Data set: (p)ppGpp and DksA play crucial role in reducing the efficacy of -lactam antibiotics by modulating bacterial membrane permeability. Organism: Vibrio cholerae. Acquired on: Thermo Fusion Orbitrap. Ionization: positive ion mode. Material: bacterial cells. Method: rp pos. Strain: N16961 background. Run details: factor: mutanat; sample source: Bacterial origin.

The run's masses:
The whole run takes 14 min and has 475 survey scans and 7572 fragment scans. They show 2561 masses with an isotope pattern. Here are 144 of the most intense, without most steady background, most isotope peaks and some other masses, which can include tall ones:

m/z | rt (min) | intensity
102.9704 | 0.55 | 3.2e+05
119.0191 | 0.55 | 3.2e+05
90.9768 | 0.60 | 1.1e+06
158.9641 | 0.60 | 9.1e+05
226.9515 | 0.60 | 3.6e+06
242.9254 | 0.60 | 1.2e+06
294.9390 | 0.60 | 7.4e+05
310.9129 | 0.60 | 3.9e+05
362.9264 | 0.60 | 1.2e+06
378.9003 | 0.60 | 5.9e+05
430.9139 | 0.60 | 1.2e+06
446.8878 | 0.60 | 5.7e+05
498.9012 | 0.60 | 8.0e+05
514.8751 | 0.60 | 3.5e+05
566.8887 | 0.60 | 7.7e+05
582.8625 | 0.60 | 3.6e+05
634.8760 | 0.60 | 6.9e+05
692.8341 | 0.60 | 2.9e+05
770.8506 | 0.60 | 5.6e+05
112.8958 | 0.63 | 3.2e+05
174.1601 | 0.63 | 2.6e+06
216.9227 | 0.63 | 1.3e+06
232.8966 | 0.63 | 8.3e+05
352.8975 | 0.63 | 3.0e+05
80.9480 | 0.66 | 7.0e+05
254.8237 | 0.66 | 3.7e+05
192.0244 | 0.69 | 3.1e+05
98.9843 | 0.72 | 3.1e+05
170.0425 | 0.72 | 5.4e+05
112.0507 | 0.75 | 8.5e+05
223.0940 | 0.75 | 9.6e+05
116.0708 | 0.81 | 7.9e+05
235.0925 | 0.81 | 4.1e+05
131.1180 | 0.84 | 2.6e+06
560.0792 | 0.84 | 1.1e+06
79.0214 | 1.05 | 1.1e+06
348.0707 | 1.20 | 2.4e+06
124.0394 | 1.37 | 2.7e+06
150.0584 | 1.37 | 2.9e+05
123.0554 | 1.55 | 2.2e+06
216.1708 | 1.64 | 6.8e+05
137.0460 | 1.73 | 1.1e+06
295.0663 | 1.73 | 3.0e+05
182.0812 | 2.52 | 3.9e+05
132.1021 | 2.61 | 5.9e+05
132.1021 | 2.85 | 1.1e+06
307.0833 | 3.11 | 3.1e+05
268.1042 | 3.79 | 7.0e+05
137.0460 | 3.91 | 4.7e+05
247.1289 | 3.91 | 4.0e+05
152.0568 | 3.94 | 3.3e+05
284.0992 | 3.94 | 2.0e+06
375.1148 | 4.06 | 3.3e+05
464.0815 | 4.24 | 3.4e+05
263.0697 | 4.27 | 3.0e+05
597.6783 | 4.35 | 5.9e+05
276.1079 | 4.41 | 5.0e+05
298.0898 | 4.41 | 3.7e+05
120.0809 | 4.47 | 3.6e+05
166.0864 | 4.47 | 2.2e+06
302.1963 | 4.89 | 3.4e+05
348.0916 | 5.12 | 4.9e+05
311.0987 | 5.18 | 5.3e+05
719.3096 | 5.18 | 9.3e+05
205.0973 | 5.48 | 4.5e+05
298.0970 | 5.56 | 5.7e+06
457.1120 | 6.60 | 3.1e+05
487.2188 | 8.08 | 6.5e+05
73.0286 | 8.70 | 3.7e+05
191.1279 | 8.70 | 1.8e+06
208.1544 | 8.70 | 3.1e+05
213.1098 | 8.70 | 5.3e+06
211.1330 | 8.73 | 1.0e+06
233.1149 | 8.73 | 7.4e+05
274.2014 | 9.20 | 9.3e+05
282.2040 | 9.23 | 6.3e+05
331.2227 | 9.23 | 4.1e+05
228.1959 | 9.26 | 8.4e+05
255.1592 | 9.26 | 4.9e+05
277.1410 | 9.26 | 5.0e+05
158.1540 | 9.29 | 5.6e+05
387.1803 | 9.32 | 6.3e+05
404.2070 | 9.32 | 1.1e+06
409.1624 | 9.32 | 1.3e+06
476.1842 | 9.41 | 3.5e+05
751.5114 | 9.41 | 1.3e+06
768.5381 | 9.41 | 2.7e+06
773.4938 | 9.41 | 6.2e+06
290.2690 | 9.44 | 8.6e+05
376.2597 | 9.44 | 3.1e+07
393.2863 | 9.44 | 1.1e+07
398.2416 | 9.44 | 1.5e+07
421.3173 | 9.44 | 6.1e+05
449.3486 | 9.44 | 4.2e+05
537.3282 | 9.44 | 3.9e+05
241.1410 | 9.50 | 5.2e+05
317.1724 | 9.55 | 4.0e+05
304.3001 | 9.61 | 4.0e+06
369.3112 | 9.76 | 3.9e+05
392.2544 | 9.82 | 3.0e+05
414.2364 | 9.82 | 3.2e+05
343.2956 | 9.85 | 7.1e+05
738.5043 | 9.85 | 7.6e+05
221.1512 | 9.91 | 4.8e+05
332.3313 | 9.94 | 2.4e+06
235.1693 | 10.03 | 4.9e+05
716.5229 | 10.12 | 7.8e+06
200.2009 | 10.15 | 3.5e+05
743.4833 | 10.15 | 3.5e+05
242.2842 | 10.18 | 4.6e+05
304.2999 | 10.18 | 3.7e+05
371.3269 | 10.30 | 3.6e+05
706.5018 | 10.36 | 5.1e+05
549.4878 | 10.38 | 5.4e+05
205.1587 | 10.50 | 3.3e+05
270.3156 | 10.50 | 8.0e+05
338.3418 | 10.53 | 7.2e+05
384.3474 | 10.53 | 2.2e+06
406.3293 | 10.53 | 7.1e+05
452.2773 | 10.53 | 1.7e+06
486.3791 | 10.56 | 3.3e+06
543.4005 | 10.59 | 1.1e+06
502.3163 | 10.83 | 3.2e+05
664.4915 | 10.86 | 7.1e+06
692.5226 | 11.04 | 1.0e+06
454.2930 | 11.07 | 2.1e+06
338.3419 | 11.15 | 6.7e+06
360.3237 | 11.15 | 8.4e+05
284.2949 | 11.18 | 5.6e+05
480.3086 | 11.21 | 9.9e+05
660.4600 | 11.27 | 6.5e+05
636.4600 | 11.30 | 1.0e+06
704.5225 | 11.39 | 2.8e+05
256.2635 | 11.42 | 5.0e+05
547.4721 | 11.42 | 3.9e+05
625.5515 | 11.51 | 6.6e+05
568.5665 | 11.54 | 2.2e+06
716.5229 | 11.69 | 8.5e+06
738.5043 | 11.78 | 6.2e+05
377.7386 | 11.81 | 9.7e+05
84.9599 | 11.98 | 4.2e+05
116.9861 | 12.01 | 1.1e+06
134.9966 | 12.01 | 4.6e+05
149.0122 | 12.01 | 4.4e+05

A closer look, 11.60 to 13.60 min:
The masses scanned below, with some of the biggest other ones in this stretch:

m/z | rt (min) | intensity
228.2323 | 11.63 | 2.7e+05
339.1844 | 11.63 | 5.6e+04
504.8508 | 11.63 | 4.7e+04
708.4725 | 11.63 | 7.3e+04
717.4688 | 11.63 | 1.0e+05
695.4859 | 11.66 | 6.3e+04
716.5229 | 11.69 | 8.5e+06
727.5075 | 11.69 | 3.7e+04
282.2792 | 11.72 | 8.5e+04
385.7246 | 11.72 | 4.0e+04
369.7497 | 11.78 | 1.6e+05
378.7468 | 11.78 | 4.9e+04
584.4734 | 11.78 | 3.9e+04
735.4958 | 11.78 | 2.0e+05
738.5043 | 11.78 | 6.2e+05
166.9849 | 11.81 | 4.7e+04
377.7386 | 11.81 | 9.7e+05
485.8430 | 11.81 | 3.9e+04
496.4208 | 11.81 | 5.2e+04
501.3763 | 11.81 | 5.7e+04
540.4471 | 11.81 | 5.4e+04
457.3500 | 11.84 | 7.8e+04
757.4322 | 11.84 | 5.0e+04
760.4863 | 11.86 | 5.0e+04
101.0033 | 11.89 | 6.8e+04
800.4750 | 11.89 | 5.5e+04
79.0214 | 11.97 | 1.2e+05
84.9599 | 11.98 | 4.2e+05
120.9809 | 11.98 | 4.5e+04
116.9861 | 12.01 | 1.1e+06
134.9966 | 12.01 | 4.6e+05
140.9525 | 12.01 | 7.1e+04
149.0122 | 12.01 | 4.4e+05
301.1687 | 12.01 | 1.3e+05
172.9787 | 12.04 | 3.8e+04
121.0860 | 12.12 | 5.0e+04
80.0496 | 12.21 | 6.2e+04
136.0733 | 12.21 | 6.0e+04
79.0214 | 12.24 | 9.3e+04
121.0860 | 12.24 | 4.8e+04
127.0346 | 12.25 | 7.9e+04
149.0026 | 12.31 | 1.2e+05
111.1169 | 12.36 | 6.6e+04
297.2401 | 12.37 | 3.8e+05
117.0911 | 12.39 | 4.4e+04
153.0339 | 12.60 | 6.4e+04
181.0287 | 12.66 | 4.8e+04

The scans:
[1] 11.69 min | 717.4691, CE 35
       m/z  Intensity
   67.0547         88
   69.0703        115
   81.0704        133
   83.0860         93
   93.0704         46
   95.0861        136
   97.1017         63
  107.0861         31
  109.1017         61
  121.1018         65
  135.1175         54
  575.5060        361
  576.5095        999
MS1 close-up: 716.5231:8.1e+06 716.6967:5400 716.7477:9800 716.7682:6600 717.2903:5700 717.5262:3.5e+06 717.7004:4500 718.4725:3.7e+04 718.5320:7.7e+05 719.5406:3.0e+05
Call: Ion formula probably C36H71NaO10P+. The spectrum may be mixed.
Peak formulas, by exact mass:
  67.0547 C5H7+
  69.0703 C5H9+
  81.0704 C6H9+
  83.0860 C6H11+
  93.0704 C7H9+
  95.0861 C7H11+
  97.1017 C7H13+
  109.1017 C8H13+
  121.1018 C9H13+
  135.1175 C10H15+

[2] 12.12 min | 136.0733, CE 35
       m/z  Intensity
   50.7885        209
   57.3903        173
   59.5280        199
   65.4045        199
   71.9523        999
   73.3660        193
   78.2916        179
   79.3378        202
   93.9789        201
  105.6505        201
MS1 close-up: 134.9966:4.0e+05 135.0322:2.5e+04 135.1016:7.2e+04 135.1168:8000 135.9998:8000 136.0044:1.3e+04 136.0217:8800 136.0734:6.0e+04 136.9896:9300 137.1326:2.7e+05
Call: The ion is C6H11NNaO+. Another ion of the same compound would help confirm this. Much of the strong signal is not assigned to this ion.

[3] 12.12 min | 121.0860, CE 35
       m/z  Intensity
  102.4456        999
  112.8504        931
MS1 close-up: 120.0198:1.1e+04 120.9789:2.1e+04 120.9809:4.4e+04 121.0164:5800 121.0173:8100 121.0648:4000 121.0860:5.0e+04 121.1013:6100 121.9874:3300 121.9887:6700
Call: Ion formula probably C5H13O3+. A better scan would help confirm this. Much of the strong signal is not assigned to this ion. The spectrum may be mixed.

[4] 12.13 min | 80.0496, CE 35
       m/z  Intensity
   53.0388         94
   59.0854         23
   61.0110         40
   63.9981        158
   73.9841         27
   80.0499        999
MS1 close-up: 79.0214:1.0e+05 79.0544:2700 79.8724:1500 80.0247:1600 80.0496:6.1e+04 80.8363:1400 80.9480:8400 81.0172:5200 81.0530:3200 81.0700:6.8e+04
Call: Ion formula probably C5H6N+.

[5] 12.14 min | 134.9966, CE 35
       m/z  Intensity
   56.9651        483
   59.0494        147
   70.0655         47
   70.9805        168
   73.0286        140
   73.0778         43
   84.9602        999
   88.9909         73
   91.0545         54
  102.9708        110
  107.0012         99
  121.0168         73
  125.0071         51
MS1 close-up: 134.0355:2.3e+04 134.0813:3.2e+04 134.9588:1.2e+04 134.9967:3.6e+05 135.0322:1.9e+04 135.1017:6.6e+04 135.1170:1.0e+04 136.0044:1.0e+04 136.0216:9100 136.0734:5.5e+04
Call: Reads as calcium adduct ion (CaC2H7O4+). Estimated probability 0.78.

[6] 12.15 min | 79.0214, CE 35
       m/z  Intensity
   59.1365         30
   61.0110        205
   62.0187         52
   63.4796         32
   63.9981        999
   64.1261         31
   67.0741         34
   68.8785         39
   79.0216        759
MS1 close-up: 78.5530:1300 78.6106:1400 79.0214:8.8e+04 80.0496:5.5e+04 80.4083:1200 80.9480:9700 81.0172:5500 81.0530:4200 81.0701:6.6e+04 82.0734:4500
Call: [M+H]+ of C2H6OS: Dimethyl sulfoxide, C[S+](C)[O-]. Estimated probability 0.90.
Structure candidates for C2H6OS [M+H]+, most likely first:
  Dimethyl sulfoxide, C[S+](C)[O-] (0.90)
  not listed (0.10)
Peak formulas, by exact mass:
  61.0110 C2H5S+ loss of H2O
  79.0216 C2H7OS+ (precursor)

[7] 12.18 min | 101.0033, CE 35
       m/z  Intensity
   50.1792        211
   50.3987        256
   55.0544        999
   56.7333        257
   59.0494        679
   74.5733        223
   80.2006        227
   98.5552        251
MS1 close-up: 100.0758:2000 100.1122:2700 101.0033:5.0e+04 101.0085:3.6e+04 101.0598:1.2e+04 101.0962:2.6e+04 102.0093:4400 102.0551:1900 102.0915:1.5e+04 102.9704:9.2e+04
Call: The ion is C2H6NaOS+. Another ion of the same compound would help confirm this. Much of the strong signal is not assigned to this ion. The spectrum may be mixed.

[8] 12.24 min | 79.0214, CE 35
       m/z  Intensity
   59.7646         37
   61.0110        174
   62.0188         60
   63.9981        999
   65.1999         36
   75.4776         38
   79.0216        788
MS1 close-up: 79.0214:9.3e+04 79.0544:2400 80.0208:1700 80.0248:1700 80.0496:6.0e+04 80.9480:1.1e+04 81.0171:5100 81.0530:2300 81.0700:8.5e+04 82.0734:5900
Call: [M+H]+ of C2H6OS: Dimethyl sulfoxide, C[S+](C)[O-]. Estimated probability 0.90.
Structure candidates for C2H6OS [M+H]+, most likely first:
  Dimethyl sulfoxide, C[S+](C)[O-] (0.90)
  not listed (0.10)
Peak formulas, by exact mass:
  61.0110 C2H5S+ loss of H2O
  79.0216 C2H7OS+ (precursor)

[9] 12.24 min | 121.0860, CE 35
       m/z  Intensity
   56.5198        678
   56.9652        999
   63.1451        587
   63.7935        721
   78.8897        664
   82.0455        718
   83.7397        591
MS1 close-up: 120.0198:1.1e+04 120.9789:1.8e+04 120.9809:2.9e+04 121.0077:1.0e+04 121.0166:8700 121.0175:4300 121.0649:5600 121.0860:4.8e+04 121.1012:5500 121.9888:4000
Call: Ion formula probably C5H13O3+. Much of the strong signal is not assigned to this ion. The spectrum may be mixed.

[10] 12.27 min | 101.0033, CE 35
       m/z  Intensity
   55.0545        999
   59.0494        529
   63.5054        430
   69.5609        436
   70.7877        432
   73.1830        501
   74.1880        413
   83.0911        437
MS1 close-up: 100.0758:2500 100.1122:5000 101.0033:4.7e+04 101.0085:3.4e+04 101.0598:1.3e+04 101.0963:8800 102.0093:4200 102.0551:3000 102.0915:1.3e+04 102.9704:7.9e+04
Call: The ion is C2H6NaOS+. Another ion of the same compound would help confirm this. Much of the strong signal is not assigned to this ion. The spectrum may be mixed.

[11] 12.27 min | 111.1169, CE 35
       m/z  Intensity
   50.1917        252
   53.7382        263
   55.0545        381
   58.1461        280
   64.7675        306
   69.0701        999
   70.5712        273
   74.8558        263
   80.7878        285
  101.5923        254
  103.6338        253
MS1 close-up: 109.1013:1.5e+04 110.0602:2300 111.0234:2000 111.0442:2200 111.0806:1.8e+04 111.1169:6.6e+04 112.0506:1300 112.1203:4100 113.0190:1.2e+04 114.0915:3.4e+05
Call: The ion is C8H15+. Much of the strong signal is not assigned to this ion.

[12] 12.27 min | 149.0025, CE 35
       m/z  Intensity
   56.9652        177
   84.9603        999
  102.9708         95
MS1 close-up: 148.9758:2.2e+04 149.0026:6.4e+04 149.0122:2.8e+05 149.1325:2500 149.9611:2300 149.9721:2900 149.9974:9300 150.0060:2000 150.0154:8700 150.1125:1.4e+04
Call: Likely inorganic or metal-containing ion. Estimated probability 0.80. The spectrum may be mixed.

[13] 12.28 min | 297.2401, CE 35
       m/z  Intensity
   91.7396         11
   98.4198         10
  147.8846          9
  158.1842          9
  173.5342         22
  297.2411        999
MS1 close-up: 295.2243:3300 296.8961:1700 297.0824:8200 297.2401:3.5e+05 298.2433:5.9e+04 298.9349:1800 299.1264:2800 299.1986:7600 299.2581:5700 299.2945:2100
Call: The ion is C16H34NaO3+. Another ion of the same compound would help confirm this.

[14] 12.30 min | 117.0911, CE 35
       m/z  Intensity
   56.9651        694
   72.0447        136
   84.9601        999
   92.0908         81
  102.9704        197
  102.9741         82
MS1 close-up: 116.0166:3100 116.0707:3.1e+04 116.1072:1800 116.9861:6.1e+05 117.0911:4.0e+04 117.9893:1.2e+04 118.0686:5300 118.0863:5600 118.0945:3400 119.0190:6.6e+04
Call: C6H13O2+; most likely C6H12O2 as [M+H]+. No structure assigned. Much of the strong signal is not assigned to this ion. The spectrum may be mixed.

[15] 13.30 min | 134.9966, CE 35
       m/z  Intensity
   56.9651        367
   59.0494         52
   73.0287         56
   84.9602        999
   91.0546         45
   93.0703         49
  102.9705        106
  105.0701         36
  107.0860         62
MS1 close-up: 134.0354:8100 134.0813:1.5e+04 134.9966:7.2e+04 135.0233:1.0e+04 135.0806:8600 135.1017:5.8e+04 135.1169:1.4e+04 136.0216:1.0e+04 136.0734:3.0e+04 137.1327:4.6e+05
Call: Reads as calcium adduct ion (CaC2H7O4+). Estimated probability 0.78. The spectrum may be mixed.

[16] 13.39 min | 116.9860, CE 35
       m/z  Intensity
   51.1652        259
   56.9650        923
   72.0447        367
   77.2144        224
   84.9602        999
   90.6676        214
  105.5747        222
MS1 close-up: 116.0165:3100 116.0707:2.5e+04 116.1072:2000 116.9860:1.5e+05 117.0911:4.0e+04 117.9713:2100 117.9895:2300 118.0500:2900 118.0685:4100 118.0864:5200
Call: Likely inorganic or metal-containing ion. A better scan would help confirm this. Estimated probability 0.78.

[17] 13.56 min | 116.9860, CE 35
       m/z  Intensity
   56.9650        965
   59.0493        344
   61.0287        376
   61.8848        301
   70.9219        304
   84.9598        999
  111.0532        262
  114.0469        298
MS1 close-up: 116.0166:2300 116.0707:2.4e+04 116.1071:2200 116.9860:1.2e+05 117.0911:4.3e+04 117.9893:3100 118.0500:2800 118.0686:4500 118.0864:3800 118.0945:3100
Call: Likely inorganic or metal-containing ion. A better scan would help confirm this. Estimated probability 0.78.

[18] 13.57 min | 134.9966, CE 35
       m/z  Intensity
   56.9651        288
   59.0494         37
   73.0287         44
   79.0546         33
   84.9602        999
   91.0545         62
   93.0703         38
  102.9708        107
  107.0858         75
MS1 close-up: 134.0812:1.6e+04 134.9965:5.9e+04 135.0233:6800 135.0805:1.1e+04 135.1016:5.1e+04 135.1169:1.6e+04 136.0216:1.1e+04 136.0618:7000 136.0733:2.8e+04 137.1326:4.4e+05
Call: Likely inorganic or metal-containing ion. Estimated probability 0.80. The spectrum may be mixed.

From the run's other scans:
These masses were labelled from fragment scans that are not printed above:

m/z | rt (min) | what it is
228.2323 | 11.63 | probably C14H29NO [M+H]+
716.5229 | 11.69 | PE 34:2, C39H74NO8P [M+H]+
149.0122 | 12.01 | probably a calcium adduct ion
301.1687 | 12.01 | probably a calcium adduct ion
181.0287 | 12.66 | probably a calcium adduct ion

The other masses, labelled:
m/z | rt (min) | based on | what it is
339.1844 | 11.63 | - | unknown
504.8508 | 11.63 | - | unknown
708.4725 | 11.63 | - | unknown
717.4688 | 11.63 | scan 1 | tentatively C36H71NaO10P+ (the spectrum may be mixed)
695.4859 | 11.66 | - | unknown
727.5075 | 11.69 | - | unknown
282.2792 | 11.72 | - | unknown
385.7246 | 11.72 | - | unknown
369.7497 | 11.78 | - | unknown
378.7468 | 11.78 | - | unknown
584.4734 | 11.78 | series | likely an ethoxylated polymer, one of a series with steps of C2H4O
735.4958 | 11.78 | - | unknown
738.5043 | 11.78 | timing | probably [M+Na]+ of the molecule that gives 716.5229 (PE 34:2)
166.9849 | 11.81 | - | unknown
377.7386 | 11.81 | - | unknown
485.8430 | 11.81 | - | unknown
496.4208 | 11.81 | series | likely an ethoxylated polymer, one of a series with steps of C2H4O
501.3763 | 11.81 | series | likely an ethoxylated polymer, one of a series with steps of C2H4O
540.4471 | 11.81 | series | likely an ethoxylated polymer, one of a series with steps of C2H4O
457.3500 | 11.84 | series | likely an ethoxylated polymer, one of a series with steps of C2H4O
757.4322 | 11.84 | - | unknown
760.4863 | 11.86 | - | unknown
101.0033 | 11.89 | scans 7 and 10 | probably C2H6NaOS+ (the spectrum may be mixed)
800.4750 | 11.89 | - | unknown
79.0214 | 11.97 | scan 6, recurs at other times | Dimethyl sulfoxide, C2H6OS [M+H]+, usually a lab contaminant (perhaps background, or a peak's tail)
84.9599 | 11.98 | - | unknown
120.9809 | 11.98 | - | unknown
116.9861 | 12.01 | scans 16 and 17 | probably an inorganic or metal-containing ion
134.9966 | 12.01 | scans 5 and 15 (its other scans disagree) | probably a calcium adduct ion
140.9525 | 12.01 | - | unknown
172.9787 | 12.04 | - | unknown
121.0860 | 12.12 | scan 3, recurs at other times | tentatively C5H13O3+ (the spectrum may be mixed) (perhaps background, or a peak's tail)
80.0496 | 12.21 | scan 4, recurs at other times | tentatively C5H6N+ (perhaps background, or a peak's tail)
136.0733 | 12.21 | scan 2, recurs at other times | probably C6H11NNaO+ (the spectrum may be mixed) (perhaps background, or a peak's tail)
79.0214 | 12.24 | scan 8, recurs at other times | Dimethyl sulfoxide, C2H6OS [M+H]+, usually a lab contaminant (perhaps background, or a peak's tail)
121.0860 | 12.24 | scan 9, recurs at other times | tentatively C5H13O3+ (the spectrum may be mixed) (perhaps background, or a peak's tail)
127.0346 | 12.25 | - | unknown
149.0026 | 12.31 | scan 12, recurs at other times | probably an inorganic or metal-containing ion (perhaps background, or a peak's tail)
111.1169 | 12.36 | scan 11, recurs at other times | probably C8H15+ (the spectrum may be mixed) (perhaps background, or a peak's tail)
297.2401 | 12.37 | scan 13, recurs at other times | probably C16H34NaO3+ (perhaps background, or a peak's tail)
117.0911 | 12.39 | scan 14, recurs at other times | probably C6H12O2 [M+H]+ (the spectrum may be mixed) (perhaps background, or a peak's tail)
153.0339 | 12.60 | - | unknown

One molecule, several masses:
- At 11.69 min, 2 masses probably come from one molecule, PE 34:2 (C39H74NO8P): 716.5229 [M+H]+ and 738.5043 [M+Na]+.